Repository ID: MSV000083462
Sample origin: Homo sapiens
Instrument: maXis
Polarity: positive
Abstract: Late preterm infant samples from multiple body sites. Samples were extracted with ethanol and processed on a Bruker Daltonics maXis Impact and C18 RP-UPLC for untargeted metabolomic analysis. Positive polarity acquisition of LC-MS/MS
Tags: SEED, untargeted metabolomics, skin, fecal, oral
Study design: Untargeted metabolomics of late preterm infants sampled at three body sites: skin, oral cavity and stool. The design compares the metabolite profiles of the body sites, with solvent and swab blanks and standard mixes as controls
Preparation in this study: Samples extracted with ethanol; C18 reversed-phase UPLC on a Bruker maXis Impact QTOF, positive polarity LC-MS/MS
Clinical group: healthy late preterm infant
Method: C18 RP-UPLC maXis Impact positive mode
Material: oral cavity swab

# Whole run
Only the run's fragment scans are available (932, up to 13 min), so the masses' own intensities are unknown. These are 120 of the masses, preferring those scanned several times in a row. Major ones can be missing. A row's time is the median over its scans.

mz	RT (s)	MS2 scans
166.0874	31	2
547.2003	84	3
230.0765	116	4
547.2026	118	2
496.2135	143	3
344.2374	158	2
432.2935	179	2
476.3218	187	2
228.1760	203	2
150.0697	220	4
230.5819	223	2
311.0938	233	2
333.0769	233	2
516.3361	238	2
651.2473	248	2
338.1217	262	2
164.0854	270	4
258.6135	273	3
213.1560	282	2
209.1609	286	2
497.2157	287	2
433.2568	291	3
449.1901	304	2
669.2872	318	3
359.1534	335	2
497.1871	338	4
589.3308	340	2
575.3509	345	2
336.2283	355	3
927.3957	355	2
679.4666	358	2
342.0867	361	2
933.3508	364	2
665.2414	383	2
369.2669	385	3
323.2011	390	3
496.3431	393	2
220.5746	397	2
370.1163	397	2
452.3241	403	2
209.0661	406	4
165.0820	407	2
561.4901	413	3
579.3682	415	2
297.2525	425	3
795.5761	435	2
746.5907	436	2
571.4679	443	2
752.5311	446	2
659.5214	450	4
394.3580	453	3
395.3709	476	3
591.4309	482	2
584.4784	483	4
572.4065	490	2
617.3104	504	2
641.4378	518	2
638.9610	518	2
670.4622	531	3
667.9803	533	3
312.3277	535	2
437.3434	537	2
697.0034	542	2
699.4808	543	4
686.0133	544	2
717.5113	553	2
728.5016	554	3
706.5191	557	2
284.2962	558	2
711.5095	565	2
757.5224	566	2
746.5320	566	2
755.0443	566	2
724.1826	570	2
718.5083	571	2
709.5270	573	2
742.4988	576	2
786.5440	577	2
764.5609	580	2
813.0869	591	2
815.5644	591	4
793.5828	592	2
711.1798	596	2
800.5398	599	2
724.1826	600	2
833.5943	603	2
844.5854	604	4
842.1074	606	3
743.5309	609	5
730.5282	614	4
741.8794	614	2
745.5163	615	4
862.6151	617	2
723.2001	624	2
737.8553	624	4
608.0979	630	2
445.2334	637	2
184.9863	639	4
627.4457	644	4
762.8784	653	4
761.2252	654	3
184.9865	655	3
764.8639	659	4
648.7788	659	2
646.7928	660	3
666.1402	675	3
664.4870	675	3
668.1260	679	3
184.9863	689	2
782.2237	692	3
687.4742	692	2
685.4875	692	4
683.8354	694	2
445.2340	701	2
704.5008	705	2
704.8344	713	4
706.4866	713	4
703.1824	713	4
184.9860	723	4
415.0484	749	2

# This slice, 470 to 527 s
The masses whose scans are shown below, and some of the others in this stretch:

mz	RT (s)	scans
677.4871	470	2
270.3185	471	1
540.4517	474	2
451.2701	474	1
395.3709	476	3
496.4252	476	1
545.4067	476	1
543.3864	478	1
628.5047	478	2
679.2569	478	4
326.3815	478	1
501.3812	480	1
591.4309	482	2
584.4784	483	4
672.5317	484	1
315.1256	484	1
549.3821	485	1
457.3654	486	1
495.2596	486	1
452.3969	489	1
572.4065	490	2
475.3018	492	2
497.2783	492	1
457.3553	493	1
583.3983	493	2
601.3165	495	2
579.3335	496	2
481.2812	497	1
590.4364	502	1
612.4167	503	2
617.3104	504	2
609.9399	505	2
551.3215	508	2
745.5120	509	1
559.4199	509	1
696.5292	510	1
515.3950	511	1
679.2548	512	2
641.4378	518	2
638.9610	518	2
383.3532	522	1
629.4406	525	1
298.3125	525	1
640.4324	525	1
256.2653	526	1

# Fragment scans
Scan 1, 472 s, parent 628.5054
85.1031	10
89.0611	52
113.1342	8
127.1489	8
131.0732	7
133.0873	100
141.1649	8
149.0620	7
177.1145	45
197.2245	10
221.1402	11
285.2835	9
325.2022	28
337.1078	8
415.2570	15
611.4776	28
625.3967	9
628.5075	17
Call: Best ion formula, uncertain: C32H70NO10+. A better scan would help confirm this. (p = 0.72).
Annotated peaks:
  85.1031 = C6H13+
  89.0611 = C4H9O2+
  113.1342 = C8H17+
  127.1489 = C9H19+
  133.0873 = C6H13O3+
  141.1649 = C10H21+
  197.2245 = C14H29+
  221.1402 = C10H21O5+
  325.2022 = C18H29O5+
  415.2570 = C18H39O10+
  611.4776 = C32H67O10+ loss of NH3
  628.5075 = C32H70NO10+ precursor

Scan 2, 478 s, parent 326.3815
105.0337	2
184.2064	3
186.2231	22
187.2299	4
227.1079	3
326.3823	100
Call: [M]+ of C22H48N; a weak lead is Didecyl-dimethylammonium, CCCCCCCCCC[N+](C)(C)CCCCCCCCCC or something close to it. A better scan would help confirm this. (p = 0.61).
Annotated peaks:
  184.2064 = C12H26N+
  186.2231 = C12H28N+
  326.3823 = C22H48N+ precursor

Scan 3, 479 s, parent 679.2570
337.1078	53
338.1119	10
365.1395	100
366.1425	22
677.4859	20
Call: Tentative formulas, best first: C33H43O15+, score 0.30. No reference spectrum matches.

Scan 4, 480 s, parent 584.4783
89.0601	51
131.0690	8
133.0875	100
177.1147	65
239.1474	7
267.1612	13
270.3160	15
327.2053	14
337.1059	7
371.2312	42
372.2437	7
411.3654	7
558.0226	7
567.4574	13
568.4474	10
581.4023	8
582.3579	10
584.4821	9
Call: Best ion formula, uncertain: C30H66NO9+. A better scan would help confirm this. (p = 0.67).
Annotated peaks:
  89.0601 = C4H9O2+
  131.0690 = C6H11O3+
  133.0875 = C6H13O3+
  239.1474 = C10H23O6+
  267.1612 = C15H23O4+
  270.3160 = C18H40N+
  327.2053 = C14H31O8+
  371.2312 = C16H35O9+
  568.4474 = C29H62NO9+ loss of CH4

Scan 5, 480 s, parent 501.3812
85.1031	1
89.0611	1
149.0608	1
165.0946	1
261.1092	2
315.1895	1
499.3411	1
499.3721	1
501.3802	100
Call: Best ion formula, uncertain: C26H54NaO7+. This ion alone may not settle the call.

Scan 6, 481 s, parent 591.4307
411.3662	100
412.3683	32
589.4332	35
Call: Likely formula C35H58O7 ([M+H]+, ion C35H59O7+). A better scan would help confirm this. (p = 0.85).
Annotated peaks:
  411.3662 = C29H47O+
Ranked candidates for C35H58O7 [M+H]+:
  CCC(CCC(C)C1CCC2C3C(=O)C=C4CC(OC5OC(CO)C(O)C(O)C5O)CCC4(C)C3CCC12C)C(C)C, p=0.38
  something else, p=0.62

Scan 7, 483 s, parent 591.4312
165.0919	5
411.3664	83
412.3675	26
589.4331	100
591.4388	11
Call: Best ion formula, uncertain: C35H59O7+. A better scan would help confirm this.

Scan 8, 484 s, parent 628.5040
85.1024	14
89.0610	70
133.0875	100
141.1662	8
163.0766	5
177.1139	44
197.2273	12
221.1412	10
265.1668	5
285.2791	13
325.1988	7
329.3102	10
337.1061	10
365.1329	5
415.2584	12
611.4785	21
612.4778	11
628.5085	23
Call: Best ion formula, uncertain: C32H70NO10+. A better scan would help confirm this. (p = 0.70).
Annotated peaks:
  85.1024 = C6H13+
  89.0610 = C4H9O2+
  133.0875 = C6H13O3+
  163.0766 = C10H11O2+
  177.1139 = C8H17O4+
  197.2273 = C14H29+
  265.1668 = C12H25O6+
  285.2791 = C18H37O2+
  415.2584 = C18H39O10+
  611.4785 = C32H67O10+ loss of NH3
Ranked candidates for C32H66O10 [M+NH4]+:
  CCCCCCCCCCCCCCOCCOCCOCCOCCOCCOCCOCCOCCOCCO, p=0.30
  CCCCCCCCOCCOCCOCCOCCOCCOCCOCCOCCOCCOCCCCCC, p=0.04
  CCCCCCCOCCOCCOCCOCCOCCOCCOCCOCCOCCOCCCCCCC, p=0.03
  something else, p=0.63

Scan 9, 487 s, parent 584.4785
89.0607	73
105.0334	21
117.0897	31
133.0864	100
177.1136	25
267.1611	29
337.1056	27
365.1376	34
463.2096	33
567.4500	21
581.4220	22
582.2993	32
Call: Best ion formula, uncertain: C30H66NO9+. A better scan would help confirm this. (p = 0.67).
Annotated peaks:
  89.0607 = C4H9O2+
  105.0334 = C7H5O+
  117.0897 = C6H13O2+
  133.0864 = C6H13O3+
  177.1136 = C8H17O4+
  267.1611 = C15H23O4+
  567.4500 = C30H63O9+ loss of NH3
Ranked candidates for C30H62O9 [M+NH4]+:
  CCCCCCCCCCCCCCOCCOCCOCCOCCOCCOCCOCCOCCO, p=0.36
  something else, p=0.64

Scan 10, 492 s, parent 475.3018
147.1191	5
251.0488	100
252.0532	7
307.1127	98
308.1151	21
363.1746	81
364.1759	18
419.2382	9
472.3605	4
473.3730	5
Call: Likely formula C28H43O4P ([M+H]+, ion C28H44O4P+). (p = 0.89). Class: Organic phosphoric acids and derivatives.
Annotated peaks:
  307.1127 = C16H20O4P+
  363.1746 = C20H28O4P+
  419.2382 = C24H36O4P+ loss of C4H8

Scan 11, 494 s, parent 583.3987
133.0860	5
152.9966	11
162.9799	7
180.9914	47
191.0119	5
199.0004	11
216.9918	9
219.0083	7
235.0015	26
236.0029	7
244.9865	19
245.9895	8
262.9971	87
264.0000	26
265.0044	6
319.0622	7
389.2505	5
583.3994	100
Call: Tentative formulas, best first: C29H60O9P+, score 0.17. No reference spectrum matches.

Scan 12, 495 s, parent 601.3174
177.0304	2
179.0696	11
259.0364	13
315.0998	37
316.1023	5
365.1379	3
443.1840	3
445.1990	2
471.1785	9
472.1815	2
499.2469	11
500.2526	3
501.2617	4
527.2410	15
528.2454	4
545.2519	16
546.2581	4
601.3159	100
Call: Likely formula C28H51O10P ([M+Na]+, ion C28H51NaO10P+). A better scan would help confirm this. (p = 0.77).
Annotated peaks:
  443.1840 = C19H33NaO8P+
  471.1785 = C20H33NaO9P+
  527.2410 = C24H41NaO9P+ loss of C4H10O
  545.2519 = C24H43NaO10P+ loss of C4H8
  601.3159 = C28H51NaO10P+ precursor

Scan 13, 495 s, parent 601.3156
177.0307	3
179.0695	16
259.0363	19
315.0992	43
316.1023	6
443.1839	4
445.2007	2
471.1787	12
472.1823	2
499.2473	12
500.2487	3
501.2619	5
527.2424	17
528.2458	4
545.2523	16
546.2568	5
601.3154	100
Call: Likely formula C28H51O10P ([M+Na]+, ion C28H51NaO10P+). A better scan would help confirm this. (p = 0.78).
Annotated peaks:
  443.1839 = C19H33NaO8P+
  471.1787 = C20H33NaO9P+
  527.2424 = C24H41NaO9P+ loss of C4H10O
  545.2523 = C24H43NaO10P+ loss of C4H8
  601.3154 = C28H51NaO10P+ precursor

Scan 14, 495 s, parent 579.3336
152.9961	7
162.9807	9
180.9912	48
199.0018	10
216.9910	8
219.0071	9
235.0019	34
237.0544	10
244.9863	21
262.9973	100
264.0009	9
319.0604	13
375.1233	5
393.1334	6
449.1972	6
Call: Elutes with scan 12, and the two masses fit one molecule, C28H51O10P, as [M+Na]+ there and [M+H]+ here. That would make the ion C28H52O10P+.

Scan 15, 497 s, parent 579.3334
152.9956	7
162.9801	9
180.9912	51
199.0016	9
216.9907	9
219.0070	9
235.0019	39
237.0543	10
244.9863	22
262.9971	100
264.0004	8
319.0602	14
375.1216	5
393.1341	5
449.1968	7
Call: Comes out with scan 12, and the two masses fit one molecule, C28H51O10P, as [M+Na]+ there and [M+H]+ here. That would make the ion C28H52O10P+.

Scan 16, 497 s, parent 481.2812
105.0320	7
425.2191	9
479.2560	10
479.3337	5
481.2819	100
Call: Best ion formula, uncertain: C32H37N2O2+. A better scan would help confirm this. (p = 0.70).
Annotated peaks:
  105.0320 = C7H5O+
  425.2191 = C28H29N2O2+ loss of C4H8
  481.2819 = C32H37N2O2+ precursor
Ranked candidates for C32H36N2O2 [M+H]+:
  4-[4-(4-butoxyanilino)phenyl]-N-(4-butoxyphenyl)aniline, CCCCOc1ccc(Nc2ccc(-c3ccc(Nc4ccc(OCCCC)cc4)cc3)cc2)cc1, p=0.06
  CCCCn1c2cc3c(=O)c4c(C)cc(C)cc4n(CCCC)c3cc2c(=O)c2c(C)cc(C)cc21, p=0.05
  2,5,9-tributyl-12H-quinolino[2,3-b]acridine-7,14-dione, CCCCc1ccc2[nH]c3cc4c(=O)c5cc(CCCC)ccc5n(CCCC)c4cc3c(=O)c2c1, p=0.03
  something else, p=0.86

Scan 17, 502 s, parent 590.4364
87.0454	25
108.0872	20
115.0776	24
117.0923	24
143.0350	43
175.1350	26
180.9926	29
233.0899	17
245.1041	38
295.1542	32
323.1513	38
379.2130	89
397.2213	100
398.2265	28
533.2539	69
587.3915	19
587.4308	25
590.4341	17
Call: Small ions: 87.0454 C4H7O2+. No confident formula. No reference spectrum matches.

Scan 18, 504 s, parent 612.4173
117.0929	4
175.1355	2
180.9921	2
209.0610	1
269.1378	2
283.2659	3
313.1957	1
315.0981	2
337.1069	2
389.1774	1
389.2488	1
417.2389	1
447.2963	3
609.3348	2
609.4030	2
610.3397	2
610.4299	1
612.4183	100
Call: Small ions: 117.0929 C6H13O2+. No confident formula. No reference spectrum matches.

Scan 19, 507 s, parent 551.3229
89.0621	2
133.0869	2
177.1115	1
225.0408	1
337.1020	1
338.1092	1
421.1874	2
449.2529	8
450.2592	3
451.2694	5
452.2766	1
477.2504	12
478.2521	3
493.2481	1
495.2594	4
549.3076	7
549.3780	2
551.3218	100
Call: Best ion formula, uncertain: C33H44FN2O4+. A better scan would help confirm this. (p = 0.71).
Annotated peaks:
  337.1020 = C19H14FN2O3+
  449.2529 = C29H34FO3+
  477.2504 = C29H34FN2O3+ loss of C4H10O
  493.2481 = C29H34FN2O4+ loss of C4H10
Ranked candidates for C33H43FN2O4 [M+H]+:
  Cc1nc2c(cc(C3CCC(C)(C)CC3)n2C)c(-c2cc(F)c3c(c2C)CCCO3)c1C(OC(C)(C)C)C(=O)O, p=0.27
  something else, p=0.73

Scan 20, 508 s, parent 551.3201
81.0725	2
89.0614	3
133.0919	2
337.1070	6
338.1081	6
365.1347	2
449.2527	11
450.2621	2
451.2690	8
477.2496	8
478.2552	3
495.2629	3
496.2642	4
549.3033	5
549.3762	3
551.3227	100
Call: Best ion formula, uncertain: C28H48NaO9+. This ion alone may not settle the call. (p = 0.72).
Annotated peaks:
  89.0614 = C4H9O2+
  477.2496 = C24H38NaO8+ loss of C4H10O
  495.2629 = C24H40NaO9+ loss of C4H8
  551.3227 = C28H48NaO9+ precursor

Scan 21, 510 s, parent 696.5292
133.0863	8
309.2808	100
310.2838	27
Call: [M+NH4]+ of C36H70O11; a weak lead is CCCCCCCCC=CCCCCCCCC(=O)OCCOCCOCCOCCOCCOCCOCCOCCOCCO or something close to it. (p = 0.55).
Annotated peaks:
  133.0863 = C6H13O3+
  309.2808 = C20H37O2+

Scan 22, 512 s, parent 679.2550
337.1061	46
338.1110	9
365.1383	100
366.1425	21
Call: Tentative formulas, best first: C40H39O10+, score 0.15. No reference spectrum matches.

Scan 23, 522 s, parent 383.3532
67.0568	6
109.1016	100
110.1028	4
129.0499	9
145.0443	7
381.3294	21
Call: Likely formula C24H46O3 ([M+H]+, ion C24H47O3+). A better scan would help confirm this. (p = 0.92).
Annotated peaks:
  109.1016 = C8H13+

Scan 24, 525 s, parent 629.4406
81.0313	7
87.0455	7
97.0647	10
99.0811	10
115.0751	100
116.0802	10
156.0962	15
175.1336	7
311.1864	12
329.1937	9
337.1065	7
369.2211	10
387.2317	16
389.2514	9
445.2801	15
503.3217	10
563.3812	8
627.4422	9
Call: Small ions: 87.0455 C4H7O2+. No confident formula. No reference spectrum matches.

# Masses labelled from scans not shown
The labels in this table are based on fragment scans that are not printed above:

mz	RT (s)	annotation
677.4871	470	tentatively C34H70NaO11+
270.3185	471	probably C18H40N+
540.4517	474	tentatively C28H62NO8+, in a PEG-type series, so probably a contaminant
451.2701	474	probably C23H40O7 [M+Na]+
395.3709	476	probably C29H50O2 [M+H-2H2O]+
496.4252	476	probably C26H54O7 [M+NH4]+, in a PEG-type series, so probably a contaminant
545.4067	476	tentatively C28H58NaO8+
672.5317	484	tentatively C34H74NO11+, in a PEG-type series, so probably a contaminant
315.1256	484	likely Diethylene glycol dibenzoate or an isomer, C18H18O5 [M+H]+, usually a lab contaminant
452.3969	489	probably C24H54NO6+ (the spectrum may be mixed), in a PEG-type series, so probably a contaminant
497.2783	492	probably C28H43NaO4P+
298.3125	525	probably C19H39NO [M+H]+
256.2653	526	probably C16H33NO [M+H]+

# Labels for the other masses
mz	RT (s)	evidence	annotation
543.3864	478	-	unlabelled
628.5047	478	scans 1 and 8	tentatively C32H70NO10+, in a PEG-type series, so probably a contaminant
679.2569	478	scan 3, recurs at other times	unlabelled (perhaps background, or a peak's tail)
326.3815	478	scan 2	tentatively Didecyl-dimethylammonium or an isomer, C22H48N [M]+, usually a lab contaminant
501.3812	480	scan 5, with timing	probably [M+Na]+ of the molecule that gives 496.4252 (C26H54O7), in a PEG-type series, so probably a contaminant
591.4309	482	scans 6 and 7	probably C35H58O7 [M+H]+
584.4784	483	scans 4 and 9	tentatively C30H66NO9+, in a PEG-type series, so probably a contaminant
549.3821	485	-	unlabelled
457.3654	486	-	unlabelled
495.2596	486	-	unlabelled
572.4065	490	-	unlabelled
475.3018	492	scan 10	probably C28H43O4P [M+H]+
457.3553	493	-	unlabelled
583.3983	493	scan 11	unlabelled
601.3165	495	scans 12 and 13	probably C28H51O10P [M+Na]+
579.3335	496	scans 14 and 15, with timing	probably [M+H]+ of the molecule that gives 601.3165 (C28H51O10P)
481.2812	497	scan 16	tentatively C32H37N2O2+
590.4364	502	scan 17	unlabelled
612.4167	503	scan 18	unlabelled
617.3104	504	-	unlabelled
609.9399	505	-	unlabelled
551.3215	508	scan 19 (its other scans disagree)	tentatively C33H44FN2O4+
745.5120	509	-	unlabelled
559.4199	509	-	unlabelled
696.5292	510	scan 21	tentatively CCCCCCCCC=CCCCCCCCC(=O)OCCOCCOCCOCCOCCOCCOCCOCCOCCO or an isomer, C36H70O11 [M+NH4]+, usually a lab contaminant
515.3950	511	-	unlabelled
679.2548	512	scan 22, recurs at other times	unlabelled (perhaps background, or a peak's tail)
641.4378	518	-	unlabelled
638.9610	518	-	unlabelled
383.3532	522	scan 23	probably C24H46O3 [M+H]+
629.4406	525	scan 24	unlabelled
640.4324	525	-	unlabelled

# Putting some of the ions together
- At 476 s, 2 masses probably come from one molecule, C26H54O7, in a PEG-type series, so probably a contaminant: 496.4252 [M+NH4]+ and 501.3812 [M+Na]+.
- At 495 s, 2 masses probably come from one molecule, C28H51O10P: 601.3165 [M+Na]+ and 579.3335 [M+H]+.